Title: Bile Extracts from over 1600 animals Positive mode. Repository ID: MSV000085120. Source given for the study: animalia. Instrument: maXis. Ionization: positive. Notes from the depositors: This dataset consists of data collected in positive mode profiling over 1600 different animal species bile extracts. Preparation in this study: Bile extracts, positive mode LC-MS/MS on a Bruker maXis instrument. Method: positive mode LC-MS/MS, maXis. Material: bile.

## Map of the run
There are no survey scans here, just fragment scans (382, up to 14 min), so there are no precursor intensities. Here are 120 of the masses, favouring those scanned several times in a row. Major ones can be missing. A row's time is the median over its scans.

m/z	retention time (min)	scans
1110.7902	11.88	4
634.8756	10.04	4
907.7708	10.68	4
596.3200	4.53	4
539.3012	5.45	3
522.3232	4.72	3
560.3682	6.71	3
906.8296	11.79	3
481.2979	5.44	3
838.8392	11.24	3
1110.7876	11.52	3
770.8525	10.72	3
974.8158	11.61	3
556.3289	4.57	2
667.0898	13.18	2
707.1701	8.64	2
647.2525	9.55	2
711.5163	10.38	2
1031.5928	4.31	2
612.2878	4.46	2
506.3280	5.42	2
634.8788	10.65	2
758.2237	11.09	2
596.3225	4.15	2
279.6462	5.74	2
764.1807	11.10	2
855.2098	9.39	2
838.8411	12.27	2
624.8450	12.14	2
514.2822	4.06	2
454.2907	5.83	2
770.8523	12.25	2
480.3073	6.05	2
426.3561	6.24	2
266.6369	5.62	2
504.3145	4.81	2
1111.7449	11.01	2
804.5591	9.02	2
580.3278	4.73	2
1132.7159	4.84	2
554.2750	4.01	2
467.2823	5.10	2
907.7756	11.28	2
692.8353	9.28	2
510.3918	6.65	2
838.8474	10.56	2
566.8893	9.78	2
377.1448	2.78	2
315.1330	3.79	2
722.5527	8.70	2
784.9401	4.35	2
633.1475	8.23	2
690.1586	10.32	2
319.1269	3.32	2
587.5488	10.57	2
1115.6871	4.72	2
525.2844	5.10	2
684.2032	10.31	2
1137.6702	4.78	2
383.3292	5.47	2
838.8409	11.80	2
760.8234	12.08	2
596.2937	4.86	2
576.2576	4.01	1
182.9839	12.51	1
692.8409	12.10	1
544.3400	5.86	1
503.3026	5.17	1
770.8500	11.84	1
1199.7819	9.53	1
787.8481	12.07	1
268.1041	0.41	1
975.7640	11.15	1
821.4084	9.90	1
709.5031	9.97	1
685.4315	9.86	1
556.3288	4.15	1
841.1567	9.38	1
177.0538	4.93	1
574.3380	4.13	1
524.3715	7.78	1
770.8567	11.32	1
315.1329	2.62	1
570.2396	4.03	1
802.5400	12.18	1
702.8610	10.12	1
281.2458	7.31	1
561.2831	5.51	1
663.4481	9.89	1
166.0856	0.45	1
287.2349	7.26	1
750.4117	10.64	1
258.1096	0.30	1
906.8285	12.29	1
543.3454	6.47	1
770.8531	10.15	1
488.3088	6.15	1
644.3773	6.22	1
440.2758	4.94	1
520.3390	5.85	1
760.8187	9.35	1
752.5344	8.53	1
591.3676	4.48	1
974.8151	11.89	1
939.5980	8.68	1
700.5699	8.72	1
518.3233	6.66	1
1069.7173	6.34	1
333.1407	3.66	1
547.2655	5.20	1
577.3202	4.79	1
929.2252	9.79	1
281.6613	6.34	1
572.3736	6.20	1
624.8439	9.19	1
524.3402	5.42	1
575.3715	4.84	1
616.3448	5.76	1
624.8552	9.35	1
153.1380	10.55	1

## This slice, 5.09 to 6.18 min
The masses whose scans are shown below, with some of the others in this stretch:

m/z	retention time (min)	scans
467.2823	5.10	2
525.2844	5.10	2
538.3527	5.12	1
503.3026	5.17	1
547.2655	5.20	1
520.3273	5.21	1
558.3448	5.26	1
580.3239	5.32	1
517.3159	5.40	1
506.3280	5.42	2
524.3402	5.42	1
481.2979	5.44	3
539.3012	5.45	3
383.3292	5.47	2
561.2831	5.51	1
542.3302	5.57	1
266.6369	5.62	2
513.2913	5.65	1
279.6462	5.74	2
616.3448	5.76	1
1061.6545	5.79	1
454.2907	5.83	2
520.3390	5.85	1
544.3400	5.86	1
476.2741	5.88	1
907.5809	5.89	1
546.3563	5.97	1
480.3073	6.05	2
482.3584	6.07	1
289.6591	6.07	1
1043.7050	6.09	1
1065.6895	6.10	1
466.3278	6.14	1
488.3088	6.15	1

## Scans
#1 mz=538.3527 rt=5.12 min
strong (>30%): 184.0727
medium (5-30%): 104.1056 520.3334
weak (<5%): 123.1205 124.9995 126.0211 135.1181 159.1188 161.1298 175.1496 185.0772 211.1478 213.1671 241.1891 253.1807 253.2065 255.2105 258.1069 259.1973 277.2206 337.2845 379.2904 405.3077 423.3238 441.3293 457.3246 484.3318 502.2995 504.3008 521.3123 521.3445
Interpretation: Likely the lipid LPC 18:1;O (C26H52NO8P, [M+H]+). (p = 0.86).
Peak formulas, by exact mass: m/z 441.3293 C22H50O6P+ (loss of C4H3NO2); m/z 423.3238 C22H48O5P+; m/z 253.1807 C15H25O3+; m/z 184.0727 C5H15NO4P+; m/z 104.1056 C5H14NO+

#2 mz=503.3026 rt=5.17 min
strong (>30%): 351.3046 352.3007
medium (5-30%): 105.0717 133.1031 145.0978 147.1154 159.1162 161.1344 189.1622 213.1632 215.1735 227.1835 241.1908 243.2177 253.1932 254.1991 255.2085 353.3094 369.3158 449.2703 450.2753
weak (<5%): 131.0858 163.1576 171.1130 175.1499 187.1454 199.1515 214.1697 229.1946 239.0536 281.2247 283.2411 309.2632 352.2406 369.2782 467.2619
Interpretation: Ion C26H47O7S+, likely [M+H]+ of C26H46O7S; structure open. (p = 0.90).
Ranked candidates for C26H46O7S [M+H]+: 0.10 CCC1C(O)C2C3CCC(C(C)CCCOS(=O)(=O)O)C3(C)CC(O)C2C2(C)CCC(O)CC12; 0.07 CCC(CCC(C)C1CCC2C3C(O)CC4CC(O)CCC4(C)C3CC(O)C12C)OS(=O)(=O)O (in silico); 0.03 CC(CCCCCOS(=O)(=O)O)C1CCC2C3C(O)CC4CC(O)CCC4(C)C3CC(O)C12C (in silico); 0.80 something else
Peak formulas, by exact mass: m/z 449.2703 C26H41O4S+ (loss of 3 H2O); m/z 369.3158 C23H45OS+; m/z 351.3046 C23H43S+; m/z 309.2632 C20H37S+; m/z 255.2085 C19H27+; m/z 253.1932 C19H25+; m/z 229.1946 C17H25+; m/z 227.1835 C14H27S+; m/z 213.1632 C16H21+; m/z 189.1622 C14H21+; m/z 161.1344 C9H21S+; m/z 159.1162 C12H15+; m/z 147.1154 C11H15+; m/z 133.1031 C7H17S+; m/z 131.0858 C10H11+; m/z 105.0717 C5H13S+

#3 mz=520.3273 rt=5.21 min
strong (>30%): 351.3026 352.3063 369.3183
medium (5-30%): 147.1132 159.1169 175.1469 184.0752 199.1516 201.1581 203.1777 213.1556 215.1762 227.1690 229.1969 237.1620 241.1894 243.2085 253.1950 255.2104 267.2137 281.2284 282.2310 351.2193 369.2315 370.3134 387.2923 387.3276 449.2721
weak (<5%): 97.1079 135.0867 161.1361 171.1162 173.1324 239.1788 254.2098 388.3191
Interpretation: Comes out with scan 2, and the two masses fit one molecule, C26H46O7S, as [M+H]+ there and [M+NH4]+ here. The ion is then C26H50NO7S+.
Peak formulas, by exact mass: m/z 449.2721 C26H41O4S+; m/z 388.3191 C25H42NO2+; m/z 387.3276 C23H47O2S+; m/z 369.3183 C23H45OS+; m/z 369.2315 C17H37O6S+; m/z 351.2193 C17H35O5S+; m/z 267.2137 C17H31S+; m/z 255.2104 C19H27+; m/z 254.2098 C15H28NO2+; m/z 253.1950 C19H25+; m/z 243.2085 C18H27+; m/z 239.1788 C18H23+; m/z 237.1620 C18H21+; m/z 203.1777 C15H23+; m/z 199.1516 C12H23S+; m/z 184.0752 C12H10NO+; m/z 175.1469 C13H19+; m/z 173.1324 C13H17+; m/z 171.1162 C13H15+; m/z 161.1361 C9H21S+; m/z 159.1169 C12H15+

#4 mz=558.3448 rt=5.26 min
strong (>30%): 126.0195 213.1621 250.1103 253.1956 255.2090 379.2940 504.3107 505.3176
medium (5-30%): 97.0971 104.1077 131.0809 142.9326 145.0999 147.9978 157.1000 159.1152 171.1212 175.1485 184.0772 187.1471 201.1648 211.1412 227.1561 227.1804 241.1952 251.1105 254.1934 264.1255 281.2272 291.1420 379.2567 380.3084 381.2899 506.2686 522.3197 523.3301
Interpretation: [M+H]+ of C29H51NO7S; a weak lead is CC(CCCC(C)C1CCC2C3C(O)CC4CC(O)CCC4(C)C3CC(O)C12C)C(=O)NCCS(=O)(=O)O or something close to it. (p = 0.51).
Ranked candidates for C29H51NO7S [M+H]+: 0.26 CC(CCCC(C)C1CCC2C3C(O)CC4CC(O)CCC4(C)C3CC(O)C12C)C(=O)NCCS(=O)(=O)O; 0.06 CC(CCCC(C)C1C(O)CC2C3C(O)CC4CC(O)CCC4(C)C3CCC21C)C(=O)NCCS(=O)(=O)O (in silico); 0.05 CC(CCCC(C)C1CCC2C3C(O)CC4CC(O)CC(O)C4(C)C3CCC12C)C(=O)NCCS(=O)(=O)O; 0.63 something else
Peak formulas, by exact mass: m/z 522.3197 C29H48NO5S+ (loss of 2 H2O); m/z 505.3176 C26H49O7S+ (loss of C3H3N); m/z 264.1255 C11H22NO4S+; m/z 255.2090 C19H27+; m/z 254.1934 C15H28NS+; m/z 250.1103 C10H20NO4S+; m/z 241.1952 C18H25+; m/z 213.1621 C16H21+; m/z 187.1471 C14H19+; m/z 184.0772 C9H14NOS+; m/z 175.1485 C13H19+; m/z 171.1212 C10H19S+; m/z 159.1152 C12H15+; m/z 157.1000 C12H13+; m/z 145.0999 C11H13+; m/z 126.0195 C5H4NO3+; m/z 104.1077 C5H14NO+

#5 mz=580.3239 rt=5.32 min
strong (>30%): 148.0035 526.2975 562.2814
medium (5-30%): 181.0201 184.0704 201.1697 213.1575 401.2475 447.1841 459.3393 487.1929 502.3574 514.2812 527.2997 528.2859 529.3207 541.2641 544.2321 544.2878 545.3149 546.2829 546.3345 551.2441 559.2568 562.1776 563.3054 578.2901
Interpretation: Comes out with scan 4, and the two masses fit one molecule, C29H51NO7S, as [M+H]+ there and [M+Na]+ here. So this ion is probably C29H51NNaO7S+.
Peak formulas, by exact mass: m/z 563.3054 C29H48NaO7S+ (loss of NH3); m/z 546.3345 C29H49NNaO7+ (loss of H2S); m/z 459.3393 C27H48NaO4+

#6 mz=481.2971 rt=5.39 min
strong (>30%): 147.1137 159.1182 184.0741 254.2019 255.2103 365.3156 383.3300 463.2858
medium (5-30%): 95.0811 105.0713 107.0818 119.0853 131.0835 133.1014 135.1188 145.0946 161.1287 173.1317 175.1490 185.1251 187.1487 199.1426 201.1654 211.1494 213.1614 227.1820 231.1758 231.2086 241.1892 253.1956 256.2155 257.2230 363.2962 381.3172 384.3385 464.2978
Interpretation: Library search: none. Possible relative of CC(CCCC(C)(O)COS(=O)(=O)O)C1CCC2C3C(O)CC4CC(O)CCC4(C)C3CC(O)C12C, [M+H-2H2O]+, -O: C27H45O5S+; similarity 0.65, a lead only. No confident formula. Neutral losses: H2O to 463.2858. Small ions: 133.1014 C10H13+.

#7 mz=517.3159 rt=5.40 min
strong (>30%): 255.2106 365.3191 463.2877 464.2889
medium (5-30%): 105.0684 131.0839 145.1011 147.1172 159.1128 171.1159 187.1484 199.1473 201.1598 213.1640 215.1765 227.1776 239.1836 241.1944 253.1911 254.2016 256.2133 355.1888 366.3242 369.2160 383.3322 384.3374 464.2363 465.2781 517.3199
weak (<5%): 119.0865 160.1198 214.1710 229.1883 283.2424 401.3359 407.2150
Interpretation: Ion C27H49O7S+, likely [M+H]+ of C27H48O7S; structure open. (p = 0.87).
Ranked candidates for C27H48O7S [M+H]+: 0.13 CC(CCCC(C)C1CCC2C3C(O)CC4CC(O)CCC4(C)C3CC(O)C12C)COS(=O)(=O)O (in silico); 0.87 something else
Peak formulas, by exact mass: m/z 517.3199 C27H49O7S+ (precursor); m/z 463.2877 C27H43O4S+ (loss of 3 H2O); m/z 383.3322 C24H47OS+; m/z 255.2106 C19H27+; m/z 241.1944 C18H25+; m/z 239.1836 C15H27S+; m/z 227.1776 C17H23+; m/z 213.1640 C16H21+; m/z 199.1473 C15H19+; m/z 187.1484 C14H19+; m/z 171.1159 C13H15+; m/z 147.1172 C11H15+; m/z 145.1011 C11H13+; m/z 131.0839 C10H11+; m/z 119.0865 C9H11+; m/z 105.0684 C8H9+

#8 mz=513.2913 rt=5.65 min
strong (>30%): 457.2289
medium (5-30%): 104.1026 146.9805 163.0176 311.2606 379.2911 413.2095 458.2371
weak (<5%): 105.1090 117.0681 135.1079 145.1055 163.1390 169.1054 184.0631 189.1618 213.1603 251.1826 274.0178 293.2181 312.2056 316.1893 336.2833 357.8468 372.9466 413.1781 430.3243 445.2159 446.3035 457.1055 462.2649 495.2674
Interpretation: Tentative composition C27H45O7S+. Another ion of the same compound would help confirm this. (p = 0.73).
Peak formulas, by exact mass: m/z 457.2289 C23H37O7S+ (loss of C4H8); m/z 311.2606 C19H35O3+; m/z 145.1055 C8H17S+

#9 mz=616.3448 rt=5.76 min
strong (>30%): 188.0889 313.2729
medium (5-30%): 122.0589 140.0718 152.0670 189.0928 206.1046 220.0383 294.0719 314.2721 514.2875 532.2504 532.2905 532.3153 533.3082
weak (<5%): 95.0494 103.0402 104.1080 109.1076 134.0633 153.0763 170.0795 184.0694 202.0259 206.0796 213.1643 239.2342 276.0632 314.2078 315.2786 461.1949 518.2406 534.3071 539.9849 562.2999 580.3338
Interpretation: Ion C27H55NO12P+, likely [M+H]+ of C27H54NO12P; structure open. (p = 0.86). Class: Glycerophospholipids.
Ranked candidates for C27H54NO12P [M+H]+: 0.41 CCCCCCCCCCCCCCCC(=O)OCC(O)COP(=O)(O)OCCNCC1(O)OCC(O)C(O)C1O; 0.13 CCCCCCCCCCCCCCCC(=O)OC(CO)COP(=O)(O)OCCNCC1(O)OCC(O)C(O)C1O; 0.46 something else
Peak formulas, by exact mass: m/z 533.3082 C23H50O11P+ (loss of C4H5NO); m/z 532.2905 C22H47NO11P+ (loss of C5H8O); m/z 532.2504 C21H43NO12P+ (loss of C6H12); m/z 313.2729 C19H37O3+; m/z 294.0719 C10H17NO7P+; m/z 239.2342 C16H31O+; m/z 206.0796 C11H12NO3+; m/z 170.0795 C8H12NO3+; m/z 140.0718 C7H10NO2+; m/z 122.0589 C7H8NO+

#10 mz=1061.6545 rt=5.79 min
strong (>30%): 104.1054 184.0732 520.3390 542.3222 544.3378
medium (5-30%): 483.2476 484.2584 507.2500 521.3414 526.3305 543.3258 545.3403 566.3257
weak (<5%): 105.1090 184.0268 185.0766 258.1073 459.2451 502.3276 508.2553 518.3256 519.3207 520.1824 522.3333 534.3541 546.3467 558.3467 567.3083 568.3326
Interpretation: Tentative composition C52H100N2NaO14P2+. Much of the strong signal is not assigned to this ion.

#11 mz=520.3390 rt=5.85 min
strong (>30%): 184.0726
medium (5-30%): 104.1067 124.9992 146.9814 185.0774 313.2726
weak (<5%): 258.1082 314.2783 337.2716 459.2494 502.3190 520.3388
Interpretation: Tentatively the lipid LPC 18:2 (C26H50NO7P, [M+H]+). (p = 0.54).
Peak formulas, by exact mass: m/z 520.3388 C26H51NO7P+ (precursor); m/z 313.2726 C19H37O3+; m/z 184.0726 C5H15NO4P+; m/z 124.9992 C2H6O4P+; m/z 104.1067 C5H14NO+

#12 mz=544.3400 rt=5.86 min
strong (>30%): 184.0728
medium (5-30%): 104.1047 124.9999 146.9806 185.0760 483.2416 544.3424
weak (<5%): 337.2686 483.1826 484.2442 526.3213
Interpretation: Ion C28H51NO7P+, likely [M+H]+ of C28H50NO7P; structure open. A better scan would help confirm this. (p = 0.74).
Peak formulas, by exact mass: m/z 544.3424 C28H51NO7P+ (precursor); m/z 184.0728 C5H15NO4P+; m/z 124.9999 C2H6O4P+

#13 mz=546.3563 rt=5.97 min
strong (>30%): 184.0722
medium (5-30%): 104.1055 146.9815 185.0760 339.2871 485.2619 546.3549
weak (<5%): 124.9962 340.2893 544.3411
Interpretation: Likely the lipid LPC 20:3 (C28H52NO7P, [M+H]+). (p = 0.72).
Peak formulas, by exact mass: m/z 546.3549 C28H53NO7P+ (precursor); m/z 339.2871 C21H39O3+; m/z 184.0722 C5H15NO4P+; m/z 104.1055 C5H14NO+

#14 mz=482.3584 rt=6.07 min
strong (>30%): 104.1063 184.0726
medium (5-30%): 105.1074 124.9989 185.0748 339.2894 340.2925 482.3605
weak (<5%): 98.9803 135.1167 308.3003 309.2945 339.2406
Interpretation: Likely the lipid LPC O-16:0 (C24H52NO6P, [M+H]+). (p = 0.74).
Peak formulas, by exact mass: m/z 482.3605 C24H53NO6P+ (precursor); m/z 339.2894 C21H39O3+; m/z 184.0726 C5H15NO4P+; m/z 124.9989 C2H6O4P+; m/z 104.1063 C5H14NO+

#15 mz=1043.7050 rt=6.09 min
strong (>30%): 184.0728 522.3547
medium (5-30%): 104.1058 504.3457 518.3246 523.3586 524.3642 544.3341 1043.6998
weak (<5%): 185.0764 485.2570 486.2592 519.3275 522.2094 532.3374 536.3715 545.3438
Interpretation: Composition C52H105N2O14P2+; not identified further. Much of the strong signal is not assigned to this ion.

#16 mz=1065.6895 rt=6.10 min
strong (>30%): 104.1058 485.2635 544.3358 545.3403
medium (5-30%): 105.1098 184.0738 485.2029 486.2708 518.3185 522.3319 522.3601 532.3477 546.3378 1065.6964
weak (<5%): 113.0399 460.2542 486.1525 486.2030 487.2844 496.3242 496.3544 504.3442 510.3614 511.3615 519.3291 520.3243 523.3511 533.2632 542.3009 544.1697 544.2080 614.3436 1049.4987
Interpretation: Composition C52H104N2NaO14P2+; not identified further. Much of the strong signal is not assigned to this ion.

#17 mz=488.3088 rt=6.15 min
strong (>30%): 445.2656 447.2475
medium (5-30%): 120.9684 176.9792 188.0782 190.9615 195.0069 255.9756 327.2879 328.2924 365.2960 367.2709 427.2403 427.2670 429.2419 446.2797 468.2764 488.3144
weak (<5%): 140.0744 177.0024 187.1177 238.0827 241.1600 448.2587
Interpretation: Ion C23H48NNaO6P+, likely [M+Na]+ of C23H48NO6P; structure open. A better scan would help confirm this. (p = 0.82).
Peak formulas, by exact mass: m/z 488.3144 C23H48NNaO6P+ (precursor); m/z 445.2656 C21H43NaO6P+ (loss of C2H5N); m/z 327.2879 C20H39O3+; m/z 241.1600 C17H21O+; m/z 120.9684 C2H2O4P+

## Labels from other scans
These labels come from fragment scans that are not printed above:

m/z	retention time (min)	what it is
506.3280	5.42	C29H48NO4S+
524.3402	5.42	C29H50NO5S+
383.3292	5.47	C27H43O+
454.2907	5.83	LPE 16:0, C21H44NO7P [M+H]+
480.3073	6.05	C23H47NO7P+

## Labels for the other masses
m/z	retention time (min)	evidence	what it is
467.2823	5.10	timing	probably [M+H-2H2O]+ of the molecule that gives 503.3026 (C26H46O7S)
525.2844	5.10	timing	probably [M+Na]+ of the molecule that gives 503.3026 (C26H46O7S)
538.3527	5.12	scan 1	likely LPC 18:1;O, C26H52NO8P [M+H]+
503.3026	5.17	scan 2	probably C26H46O7S [M+H]+
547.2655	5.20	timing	probably [M+2Na-H]+ of the molecule that gives 503.3026 (C26H46O7S)
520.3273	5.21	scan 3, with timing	probably [M+NH4]+ of the molecule that gives 503.3026 (C26H46O7S)
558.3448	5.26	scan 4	tentatively CC(CCCC(C)C1CCC2C3C(O)CC4CC(O)CCC4(C)C3CC(O)C12C)C(=O)NCCS(=O)(=O)O or an isomer, C29H51NO7S [M+H]+
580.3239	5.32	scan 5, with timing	probably [M+Na]+ of the molecule that gives 558.3448 (C29H51NO7S)
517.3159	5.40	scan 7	probably C27H48O7S [M+H]+
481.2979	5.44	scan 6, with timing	probably [M+H-2H2O]+ of the molecule that gives 517.3159 (C27H48O7S)
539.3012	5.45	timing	probably [M+Na]+ of the molecule that gives 517.3159 (C27H48O7S)
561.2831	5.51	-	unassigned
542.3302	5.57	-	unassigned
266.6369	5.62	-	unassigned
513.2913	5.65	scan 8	tentatively C27H45O7S+
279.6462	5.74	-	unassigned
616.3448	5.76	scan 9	probably C27H54NO12P [M+H]+
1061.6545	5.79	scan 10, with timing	probably [2M+Na]+ of the molecule that gives 520.3390 (tentatively LPC 18:2)
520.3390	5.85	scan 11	tentatively LPC 18:2, C26H50NO7P [M+H]+
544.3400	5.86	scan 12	probably C28H50NO7P [M+H]+
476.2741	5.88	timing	probably [M+Na]+ of the molecule that gives 454.2907 (LPE 16:0)
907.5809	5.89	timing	probably [2M+H]+ of the molecule that gives 454.2907 (LPE 16:0)
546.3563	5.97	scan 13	likely LPC 20:3, C28H52NO7P [M+H]+
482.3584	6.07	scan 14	likely LPC O-16:0, C24H52NO6P [M+H]+
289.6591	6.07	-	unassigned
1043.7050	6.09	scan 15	probably C52H105N2O14P2+ (the spectrum may be mixed)
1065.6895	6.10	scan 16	probably C52H104N2NaO14P2+ (the spectrum may be mixed)
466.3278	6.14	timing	probably [M+H]+ of the molecule that gives 488.3088 (C23H48NO6P)
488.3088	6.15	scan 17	probably C23H48NO6P [M+Na]+

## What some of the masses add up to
- At 5.17 min, 5 masses probably come from one molecule, C26H46O7S: 503.3026 [M+H]+, 525.2844 [M+Na]+, 520.3273 [M+NH4]+, 467.2823 [M+H-2H2O]+ and 547.2655 [M+2Na-H]+.
- At 5.26 min, 2 masses probably come from one molecule, tentatively CC(CCCC(C)C1CCC2C3C(O)CC4CC(O)CCC4(C)C3CC(O)C12C)C(=O)NCCS(=O)(=O)O or an isomer (C29H51NO7S): 558.3448 [M+H]+ and 580.3239 [M+Na]+.
- At 5.40 min, 3 masses probably come from one molecule, C27H48O7S: 517.3159 [M+H]+, 539.3012 [M+Na]+ and 481.2979 [M+H-2H2O]+.
- At 5.83 min, 3 masses probably come from one molecule, LPE 16:0 (C21H44NO7P): 454.2907 [M+H]+, 476.2741 [M+Na]+ and 907.5809 [2M+H]+.
- At 5.85 min, 2 masses probably come from one molecule, tentatively LPC 18:2 (C26H50NO7P): 520.3390 [M+H]+ and 1061.6545 [2M+Na]+.
- At 6.15 min, 2 masses probably come from one molecule, C23H48NO6P: 488.3088 [M+Na]+ and 466.3278 [M+H]+.